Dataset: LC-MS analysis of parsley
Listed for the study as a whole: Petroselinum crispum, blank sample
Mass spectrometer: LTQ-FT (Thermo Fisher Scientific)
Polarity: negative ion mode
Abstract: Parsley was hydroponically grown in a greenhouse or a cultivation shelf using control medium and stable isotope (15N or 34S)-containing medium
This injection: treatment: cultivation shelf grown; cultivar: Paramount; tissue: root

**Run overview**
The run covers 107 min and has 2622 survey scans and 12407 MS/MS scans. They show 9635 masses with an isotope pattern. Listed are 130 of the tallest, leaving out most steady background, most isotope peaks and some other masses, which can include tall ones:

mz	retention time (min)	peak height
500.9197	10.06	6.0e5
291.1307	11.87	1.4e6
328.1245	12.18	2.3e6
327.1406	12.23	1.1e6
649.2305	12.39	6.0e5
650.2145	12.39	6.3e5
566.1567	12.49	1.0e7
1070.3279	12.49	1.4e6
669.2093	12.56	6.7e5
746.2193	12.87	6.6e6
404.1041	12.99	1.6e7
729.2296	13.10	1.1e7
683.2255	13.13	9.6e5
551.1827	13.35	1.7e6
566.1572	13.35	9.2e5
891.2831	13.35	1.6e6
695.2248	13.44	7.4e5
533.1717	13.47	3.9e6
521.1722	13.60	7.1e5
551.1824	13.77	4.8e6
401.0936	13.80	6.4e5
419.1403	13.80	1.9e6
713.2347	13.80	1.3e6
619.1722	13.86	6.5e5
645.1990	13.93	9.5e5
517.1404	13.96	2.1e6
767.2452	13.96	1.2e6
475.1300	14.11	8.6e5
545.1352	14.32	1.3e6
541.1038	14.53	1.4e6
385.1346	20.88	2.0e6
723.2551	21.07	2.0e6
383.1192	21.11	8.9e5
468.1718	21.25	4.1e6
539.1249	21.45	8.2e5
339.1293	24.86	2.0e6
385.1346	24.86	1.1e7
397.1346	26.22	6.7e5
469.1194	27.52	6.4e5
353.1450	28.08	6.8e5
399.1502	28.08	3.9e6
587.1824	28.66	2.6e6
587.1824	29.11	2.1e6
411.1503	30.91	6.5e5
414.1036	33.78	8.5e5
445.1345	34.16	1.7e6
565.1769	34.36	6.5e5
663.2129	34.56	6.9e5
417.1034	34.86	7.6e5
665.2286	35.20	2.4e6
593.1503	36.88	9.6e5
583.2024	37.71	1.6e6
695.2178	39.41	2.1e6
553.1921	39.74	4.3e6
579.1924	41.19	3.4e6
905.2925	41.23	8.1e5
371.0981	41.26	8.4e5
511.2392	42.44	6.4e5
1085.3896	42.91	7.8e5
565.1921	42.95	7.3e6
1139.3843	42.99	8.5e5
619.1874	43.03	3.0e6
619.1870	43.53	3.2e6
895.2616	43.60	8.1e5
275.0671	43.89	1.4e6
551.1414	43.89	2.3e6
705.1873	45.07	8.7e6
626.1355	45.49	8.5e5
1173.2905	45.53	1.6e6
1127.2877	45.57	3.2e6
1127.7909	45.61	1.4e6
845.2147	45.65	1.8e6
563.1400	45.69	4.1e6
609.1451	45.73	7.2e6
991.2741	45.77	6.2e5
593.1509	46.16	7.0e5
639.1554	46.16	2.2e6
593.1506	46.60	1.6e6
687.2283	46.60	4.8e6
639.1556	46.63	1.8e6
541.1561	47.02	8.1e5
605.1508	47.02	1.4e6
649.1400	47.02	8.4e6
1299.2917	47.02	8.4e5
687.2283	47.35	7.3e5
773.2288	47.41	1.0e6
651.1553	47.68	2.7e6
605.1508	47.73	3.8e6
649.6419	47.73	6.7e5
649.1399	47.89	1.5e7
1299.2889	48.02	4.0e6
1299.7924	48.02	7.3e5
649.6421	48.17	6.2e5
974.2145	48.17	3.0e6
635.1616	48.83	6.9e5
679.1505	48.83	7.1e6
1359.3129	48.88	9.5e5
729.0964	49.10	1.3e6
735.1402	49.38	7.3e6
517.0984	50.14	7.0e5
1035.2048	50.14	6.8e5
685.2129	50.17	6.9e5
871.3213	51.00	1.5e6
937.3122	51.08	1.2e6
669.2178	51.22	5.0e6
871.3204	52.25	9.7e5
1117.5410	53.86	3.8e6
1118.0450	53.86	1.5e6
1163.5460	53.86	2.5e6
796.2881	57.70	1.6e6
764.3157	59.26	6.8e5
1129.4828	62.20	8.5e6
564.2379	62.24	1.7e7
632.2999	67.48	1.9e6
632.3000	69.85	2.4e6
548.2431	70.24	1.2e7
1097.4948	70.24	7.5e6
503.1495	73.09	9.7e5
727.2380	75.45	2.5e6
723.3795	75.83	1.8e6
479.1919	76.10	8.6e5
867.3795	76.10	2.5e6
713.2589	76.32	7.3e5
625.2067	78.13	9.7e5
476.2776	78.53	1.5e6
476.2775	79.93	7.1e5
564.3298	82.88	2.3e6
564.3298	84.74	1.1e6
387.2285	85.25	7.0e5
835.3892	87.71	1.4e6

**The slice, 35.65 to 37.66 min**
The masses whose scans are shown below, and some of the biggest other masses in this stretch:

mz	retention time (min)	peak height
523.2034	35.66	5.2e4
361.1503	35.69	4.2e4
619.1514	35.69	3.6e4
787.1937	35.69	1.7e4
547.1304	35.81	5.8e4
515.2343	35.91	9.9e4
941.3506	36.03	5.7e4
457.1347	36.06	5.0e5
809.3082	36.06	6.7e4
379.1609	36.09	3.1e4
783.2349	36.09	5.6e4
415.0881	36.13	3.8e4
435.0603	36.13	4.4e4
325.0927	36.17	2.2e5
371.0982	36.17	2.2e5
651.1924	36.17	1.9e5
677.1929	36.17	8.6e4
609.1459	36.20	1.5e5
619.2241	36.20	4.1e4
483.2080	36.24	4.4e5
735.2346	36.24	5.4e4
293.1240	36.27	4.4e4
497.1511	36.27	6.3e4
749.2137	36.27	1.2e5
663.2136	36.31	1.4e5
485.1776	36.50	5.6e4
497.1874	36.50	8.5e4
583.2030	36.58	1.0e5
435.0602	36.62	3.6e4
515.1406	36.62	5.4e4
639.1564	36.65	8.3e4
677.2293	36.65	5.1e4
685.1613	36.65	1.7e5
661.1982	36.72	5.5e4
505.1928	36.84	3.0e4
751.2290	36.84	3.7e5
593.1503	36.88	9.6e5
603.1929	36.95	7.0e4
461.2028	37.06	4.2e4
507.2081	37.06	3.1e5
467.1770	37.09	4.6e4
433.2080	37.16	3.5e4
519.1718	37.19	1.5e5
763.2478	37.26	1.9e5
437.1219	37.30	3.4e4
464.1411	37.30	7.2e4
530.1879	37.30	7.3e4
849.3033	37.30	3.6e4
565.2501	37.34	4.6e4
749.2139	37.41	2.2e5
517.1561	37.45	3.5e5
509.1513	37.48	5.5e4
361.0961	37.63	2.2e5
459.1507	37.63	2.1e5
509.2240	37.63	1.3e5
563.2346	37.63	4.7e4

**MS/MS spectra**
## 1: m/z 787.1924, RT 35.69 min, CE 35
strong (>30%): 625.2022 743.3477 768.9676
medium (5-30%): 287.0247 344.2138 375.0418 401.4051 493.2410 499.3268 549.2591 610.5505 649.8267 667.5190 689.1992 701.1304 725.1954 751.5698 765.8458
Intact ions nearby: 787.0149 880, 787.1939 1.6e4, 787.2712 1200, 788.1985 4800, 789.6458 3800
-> Ion formula probably C33H39O22-. Much of the strong signal is not assigned to this ion.

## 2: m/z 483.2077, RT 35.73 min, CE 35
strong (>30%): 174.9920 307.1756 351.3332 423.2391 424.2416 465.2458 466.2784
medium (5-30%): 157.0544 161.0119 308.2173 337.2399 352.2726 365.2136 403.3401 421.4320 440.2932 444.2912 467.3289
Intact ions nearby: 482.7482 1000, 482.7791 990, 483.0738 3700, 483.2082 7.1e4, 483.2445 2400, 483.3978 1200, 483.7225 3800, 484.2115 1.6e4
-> Ion formula probably C20H35O13-. Much of the strong signal is not assigned to this ion.

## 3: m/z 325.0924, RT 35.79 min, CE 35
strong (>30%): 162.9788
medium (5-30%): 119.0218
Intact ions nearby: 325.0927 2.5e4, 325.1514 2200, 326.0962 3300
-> Ion formula probably C15H17O8-. This scan alone may not settle the call. Much of the strong signal is not assigned to this ion.

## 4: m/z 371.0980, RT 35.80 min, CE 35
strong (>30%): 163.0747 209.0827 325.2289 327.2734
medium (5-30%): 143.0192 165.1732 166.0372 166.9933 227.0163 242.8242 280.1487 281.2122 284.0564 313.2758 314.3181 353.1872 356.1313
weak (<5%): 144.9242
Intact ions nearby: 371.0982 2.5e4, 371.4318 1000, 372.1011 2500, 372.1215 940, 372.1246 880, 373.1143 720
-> Ion formula probably C16H19O10-. Another ion of the same compound would help confirm this. Much of the strong signal is not assigned to this ion.

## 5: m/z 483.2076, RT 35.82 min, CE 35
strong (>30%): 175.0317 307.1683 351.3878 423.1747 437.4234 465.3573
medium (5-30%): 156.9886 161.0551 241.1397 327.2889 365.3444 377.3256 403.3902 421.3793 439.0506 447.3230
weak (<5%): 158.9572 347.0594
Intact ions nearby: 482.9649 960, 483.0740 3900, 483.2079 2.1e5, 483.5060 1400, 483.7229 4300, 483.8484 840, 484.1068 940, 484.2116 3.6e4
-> Ion formula probably C20H35O13-. This scan alone may not settle the call. Much of the strong signal is not assigned to this ion.

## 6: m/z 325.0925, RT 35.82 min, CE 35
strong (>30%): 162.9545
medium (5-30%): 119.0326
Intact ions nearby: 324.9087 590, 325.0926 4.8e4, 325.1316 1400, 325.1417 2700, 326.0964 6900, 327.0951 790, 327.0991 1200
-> Ion formula probably C15H17O8-. This scan alone may not settle the call. Much of the strong signal is not assigned to this ion.

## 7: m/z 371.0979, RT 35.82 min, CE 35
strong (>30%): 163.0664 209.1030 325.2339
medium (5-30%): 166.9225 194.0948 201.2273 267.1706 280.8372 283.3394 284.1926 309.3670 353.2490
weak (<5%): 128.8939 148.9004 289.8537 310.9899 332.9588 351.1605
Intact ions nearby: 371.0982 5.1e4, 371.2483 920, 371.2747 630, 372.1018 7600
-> Ion formula probably C16H19O10-. Much of the strong signal is not assigned to this ion.

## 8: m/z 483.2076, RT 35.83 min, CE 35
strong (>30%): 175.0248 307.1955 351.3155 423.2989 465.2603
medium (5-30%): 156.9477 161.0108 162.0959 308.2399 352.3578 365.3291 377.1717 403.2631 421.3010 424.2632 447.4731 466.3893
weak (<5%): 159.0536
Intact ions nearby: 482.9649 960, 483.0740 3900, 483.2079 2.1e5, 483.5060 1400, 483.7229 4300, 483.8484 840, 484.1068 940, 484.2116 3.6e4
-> Ion formula probably C20H35O13-. This scan alone may not settle the call. Much of the strong signal is not assigned to this ion.

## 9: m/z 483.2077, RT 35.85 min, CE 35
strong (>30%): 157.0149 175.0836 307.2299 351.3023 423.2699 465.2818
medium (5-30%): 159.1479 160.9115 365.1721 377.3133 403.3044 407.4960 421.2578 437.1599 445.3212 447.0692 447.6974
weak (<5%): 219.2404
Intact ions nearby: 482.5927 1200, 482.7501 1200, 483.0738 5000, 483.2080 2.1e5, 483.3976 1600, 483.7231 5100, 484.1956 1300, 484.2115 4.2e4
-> Ion formula probably C20H35O13-. This scan alone may not settle the call. Much of the strong signal is not assigned to this ion.

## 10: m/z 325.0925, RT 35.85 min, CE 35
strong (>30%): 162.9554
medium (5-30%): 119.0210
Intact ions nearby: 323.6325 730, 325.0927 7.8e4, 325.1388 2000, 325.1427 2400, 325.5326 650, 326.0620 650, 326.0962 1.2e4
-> Ion formula probably C15H17O8-. This scan alone may not settle the call. Much of the strong signal is not assigned to this ion.

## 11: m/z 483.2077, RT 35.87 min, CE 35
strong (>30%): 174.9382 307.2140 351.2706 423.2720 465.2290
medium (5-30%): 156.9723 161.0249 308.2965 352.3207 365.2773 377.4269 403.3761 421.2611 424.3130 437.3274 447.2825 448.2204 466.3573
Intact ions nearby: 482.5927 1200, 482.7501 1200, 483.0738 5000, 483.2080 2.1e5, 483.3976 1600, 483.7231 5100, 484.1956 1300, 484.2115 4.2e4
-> Ion formula probably C20H35O13-. This scan alone may not settle the call. Much of the strong signal is not assigned to this ion.

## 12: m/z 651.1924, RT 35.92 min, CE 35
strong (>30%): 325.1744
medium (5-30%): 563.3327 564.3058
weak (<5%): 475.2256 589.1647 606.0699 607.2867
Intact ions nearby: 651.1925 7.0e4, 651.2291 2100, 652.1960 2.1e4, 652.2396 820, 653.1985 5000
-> Ion formula probably C30H35O16-. This scan alone may not settle the call. Much of the strong signal is not assigned to this ion.

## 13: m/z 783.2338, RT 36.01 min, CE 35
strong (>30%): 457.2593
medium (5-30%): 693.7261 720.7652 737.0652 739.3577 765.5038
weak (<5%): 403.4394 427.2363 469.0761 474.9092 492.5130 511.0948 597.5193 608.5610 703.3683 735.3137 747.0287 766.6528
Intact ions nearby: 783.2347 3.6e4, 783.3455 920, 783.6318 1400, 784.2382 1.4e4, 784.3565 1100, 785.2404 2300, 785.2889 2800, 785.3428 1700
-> Ion formula probably C35H43O20-. Estimated probability 0.54.
Peak formulas, by exact mass:
m/z 457.2593 C27H37O6-

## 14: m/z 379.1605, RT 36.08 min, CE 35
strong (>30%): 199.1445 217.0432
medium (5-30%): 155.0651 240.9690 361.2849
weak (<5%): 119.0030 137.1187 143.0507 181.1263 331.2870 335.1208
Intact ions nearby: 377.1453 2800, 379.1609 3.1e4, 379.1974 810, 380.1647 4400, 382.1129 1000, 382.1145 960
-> Ion formula probably C16H27O10-. Another ion of the same compound would help confirm this. Much of the strong signal is not assigned to this ion.

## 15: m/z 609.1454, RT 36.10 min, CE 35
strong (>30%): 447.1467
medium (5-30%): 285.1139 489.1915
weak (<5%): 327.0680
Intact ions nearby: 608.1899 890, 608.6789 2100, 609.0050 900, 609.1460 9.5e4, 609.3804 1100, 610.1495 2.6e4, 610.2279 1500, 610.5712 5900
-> Ion formula probably C27H29O16-. Estimated probability 0.82.
Peak formulas, by exact mass:
m/z 285.1139 C17H17O4-
Ranked candidates for C27H30O16 [M-H]-:
RUTIN, CC1OC(OCC2OC(Oc3c(-c4ccc(O)c(O)c4)oc4cc(O)cc(O)c4c3=O)C(O)C(O)C2O)C(O)C(O)C1O, p=0.45
Cyanidin-3,5-di-O-glucoside, [O-]c1cc(-c2[o+]c3cc(O)cc(OC4OC(CO)C(O)C(O)C4O)c3cc2OC2OC(CO)C(O)C(O)C2O)ccc1O, p=0.04
not listed, p=0.51

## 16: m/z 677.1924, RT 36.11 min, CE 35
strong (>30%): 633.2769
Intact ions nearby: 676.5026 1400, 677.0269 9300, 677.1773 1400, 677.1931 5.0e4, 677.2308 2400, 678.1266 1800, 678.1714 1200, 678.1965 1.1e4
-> Ion formula probably C28H37O19-. This scan alone may not settle the call. Much of the strong signal is not assigned to this ion.

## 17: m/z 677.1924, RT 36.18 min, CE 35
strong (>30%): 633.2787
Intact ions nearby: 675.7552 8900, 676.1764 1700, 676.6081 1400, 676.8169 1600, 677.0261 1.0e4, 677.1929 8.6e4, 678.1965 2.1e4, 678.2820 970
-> Ion formula probably C28H37O19-. This scan alone may not settle the call. Much of the strong signal is not assigned to this ion.

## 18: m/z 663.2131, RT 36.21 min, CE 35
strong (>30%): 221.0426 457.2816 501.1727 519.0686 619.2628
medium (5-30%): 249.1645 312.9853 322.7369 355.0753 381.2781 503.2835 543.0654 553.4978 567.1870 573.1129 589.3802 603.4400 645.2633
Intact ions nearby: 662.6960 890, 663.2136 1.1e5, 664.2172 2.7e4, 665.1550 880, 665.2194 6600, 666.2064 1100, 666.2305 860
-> Ion formula probably C28H39O18-. This scan alone may not settle the call. Much of the strong signal is not assigned to this ion.

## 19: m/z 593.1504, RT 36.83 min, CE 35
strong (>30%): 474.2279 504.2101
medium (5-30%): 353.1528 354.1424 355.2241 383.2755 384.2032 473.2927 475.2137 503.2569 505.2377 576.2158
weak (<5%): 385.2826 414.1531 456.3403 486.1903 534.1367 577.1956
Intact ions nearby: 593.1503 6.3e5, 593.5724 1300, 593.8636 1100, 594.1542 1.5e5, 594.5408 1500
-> Ion formula probably C27H29O15-. This scan alone may not settle the call. Much of the strong signal is not assigned to this ion.

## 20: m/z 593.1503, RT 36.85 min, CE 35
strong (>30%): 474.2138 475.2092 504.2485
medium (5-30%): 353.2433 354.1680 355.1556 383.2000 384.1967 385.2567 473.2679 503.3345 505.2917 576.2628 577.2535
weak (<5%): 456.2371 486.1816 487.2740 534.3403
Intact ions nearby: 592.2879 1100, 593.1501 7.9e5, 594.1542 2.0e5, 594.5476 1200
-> Ion formula probably C27H29O15-. This scan alone may not settle the call. Much of the strong signal is not assigned to this ion.

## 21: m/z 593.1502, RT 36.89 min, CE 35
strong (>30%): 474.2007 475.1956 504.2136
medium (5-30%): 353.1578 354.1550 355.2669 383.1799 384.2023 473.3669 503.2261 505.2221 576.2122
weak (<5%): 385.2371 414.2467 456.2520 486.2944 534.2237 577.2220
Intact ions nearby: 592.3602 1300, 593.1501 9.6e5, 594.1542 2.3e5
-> Ion formula probably C27H29O15-. This scan alone may not settle the call. Much of the strong signal is not assigned to this ion.

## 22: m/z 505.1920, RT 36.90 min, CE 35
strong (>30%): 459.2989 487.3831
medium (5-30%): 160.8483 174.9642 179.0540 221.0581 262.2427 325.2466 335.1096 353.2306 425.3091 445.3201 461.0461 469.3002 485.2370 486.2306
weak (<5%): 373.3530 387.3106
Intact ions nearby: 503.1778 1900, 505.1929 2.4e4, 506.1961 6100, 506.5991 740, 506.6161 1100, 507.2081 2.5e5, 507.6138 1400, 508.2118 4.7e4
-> Ion formula probably C22H33O13-. Much of the strong signal is not assigned to this ion.

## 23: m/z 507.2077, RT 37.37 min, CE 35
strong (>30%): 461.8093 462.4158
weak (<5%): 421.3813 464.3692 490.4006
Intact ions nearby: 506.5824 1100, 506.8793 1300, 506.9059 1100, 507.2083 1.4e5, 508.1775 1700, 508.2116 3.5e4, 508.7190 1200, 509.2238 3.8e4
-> Ion formula C22H35O13-; adduct and structure open. This scan alone may not settle the call. Much of the strong signal is not assigned to this ion.

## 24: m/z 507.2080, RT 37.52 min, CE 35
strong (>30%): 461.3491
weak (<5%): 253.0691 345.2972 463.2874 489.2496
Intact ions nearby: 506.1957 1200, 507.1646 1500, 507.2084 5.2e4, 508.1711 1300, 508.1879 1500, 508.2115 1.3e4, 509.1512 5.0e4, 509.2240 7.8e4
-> Ion formula C22H35O13-; adduct and structure open. This scan alone may not settle the call. Much of the strong signal is not assigned to this ion.

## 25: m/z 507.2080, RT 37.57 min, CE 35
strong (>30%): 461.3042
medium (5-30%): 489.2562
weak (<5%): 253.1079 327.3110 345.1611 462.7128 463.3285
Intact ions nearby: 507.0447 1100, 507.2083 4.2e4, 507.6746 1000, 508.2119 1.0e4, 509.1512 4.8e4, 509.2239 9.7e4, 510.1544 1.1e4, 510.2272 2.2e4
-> Ion formula C22H35O13-; adduct and structure open. This scan alone may not settle the call. Much of the strong signal is not assigned to this ion.

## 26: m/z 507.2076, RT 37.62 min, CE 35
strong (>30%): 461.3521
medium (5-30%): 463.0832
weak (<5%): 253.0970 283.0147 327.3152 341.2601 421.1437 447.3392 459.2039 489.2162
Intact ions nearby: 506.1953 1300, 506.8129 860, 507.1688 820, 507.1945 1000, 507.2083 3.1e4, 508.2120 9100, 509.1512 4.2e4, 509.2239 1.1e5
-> Ion formula C22H35O13-; adduct and structure open. This scan alone may not settle the call. Much of the strong signal is not assigned to this ion.

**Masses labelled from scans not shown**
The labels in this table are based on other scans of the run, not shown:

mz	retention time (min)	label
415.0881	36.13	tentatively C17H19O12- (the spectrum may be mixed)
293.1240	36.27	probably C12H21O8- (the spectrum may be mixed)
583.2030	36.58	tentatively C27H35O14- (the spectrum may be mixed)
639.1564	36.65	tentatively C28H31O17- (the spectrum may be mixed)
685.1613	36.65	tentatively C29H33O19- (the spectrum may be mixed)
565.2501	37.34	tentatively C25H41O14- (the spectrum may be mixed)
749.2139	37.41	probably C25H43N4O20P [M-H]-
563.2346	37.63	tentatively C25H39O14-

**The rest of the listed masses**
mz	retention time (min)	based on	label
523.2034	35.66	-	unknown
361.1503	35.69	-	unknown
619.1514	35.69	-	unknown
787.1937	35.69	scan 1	tentatively C33H39O22- (the spectrum may be mixed)
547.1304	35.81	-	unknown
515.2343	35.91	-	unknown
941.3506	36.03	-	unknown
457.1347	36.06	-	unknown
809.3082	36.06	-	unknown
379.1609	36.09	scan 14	tentatively C16H27O10- (the spectrum may be mixed)
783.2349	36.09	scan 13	tentatively C35H43O20-
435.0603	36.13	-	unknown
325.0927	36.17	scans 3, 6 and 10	tentatively C15H17O8- (the spectrum may be mixed)
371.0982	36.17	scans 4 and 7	tentatively C16H19O10- (the spectrum may be mixed)
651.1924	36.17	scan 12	tentatively C30H35O16- (the spectrum may be mixed)
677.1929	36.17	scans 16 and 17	tentatively C28H37O19- (the spectrum may be mixed)
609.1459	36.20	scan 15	tentatively C27H29O16-
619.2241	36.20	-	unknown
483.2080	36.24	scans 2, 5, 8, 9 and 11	tentatively C20H35O13- (the spectrum may be mixed)
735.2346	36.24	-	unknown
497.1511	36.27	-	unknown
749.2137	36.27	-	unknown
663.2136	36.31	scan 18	tentatively C28H39O18- (the spectrum may be mixed)
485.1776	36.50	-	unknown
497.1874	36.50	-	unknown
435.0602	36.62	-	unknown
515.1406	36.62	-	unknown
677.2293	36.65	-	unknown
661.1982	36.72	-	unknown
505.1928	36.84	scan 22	tentatively C22H33O13- (the spectrum may be mixed)
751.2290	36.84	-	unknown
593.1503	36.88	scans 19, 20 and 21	tentatively C27H29O15- (the spectrum may be mixed)
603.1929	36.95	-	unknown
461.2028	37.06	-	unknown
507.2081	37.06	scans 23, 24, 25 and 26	probably C22H35O13- (the spectrum may be mixed)
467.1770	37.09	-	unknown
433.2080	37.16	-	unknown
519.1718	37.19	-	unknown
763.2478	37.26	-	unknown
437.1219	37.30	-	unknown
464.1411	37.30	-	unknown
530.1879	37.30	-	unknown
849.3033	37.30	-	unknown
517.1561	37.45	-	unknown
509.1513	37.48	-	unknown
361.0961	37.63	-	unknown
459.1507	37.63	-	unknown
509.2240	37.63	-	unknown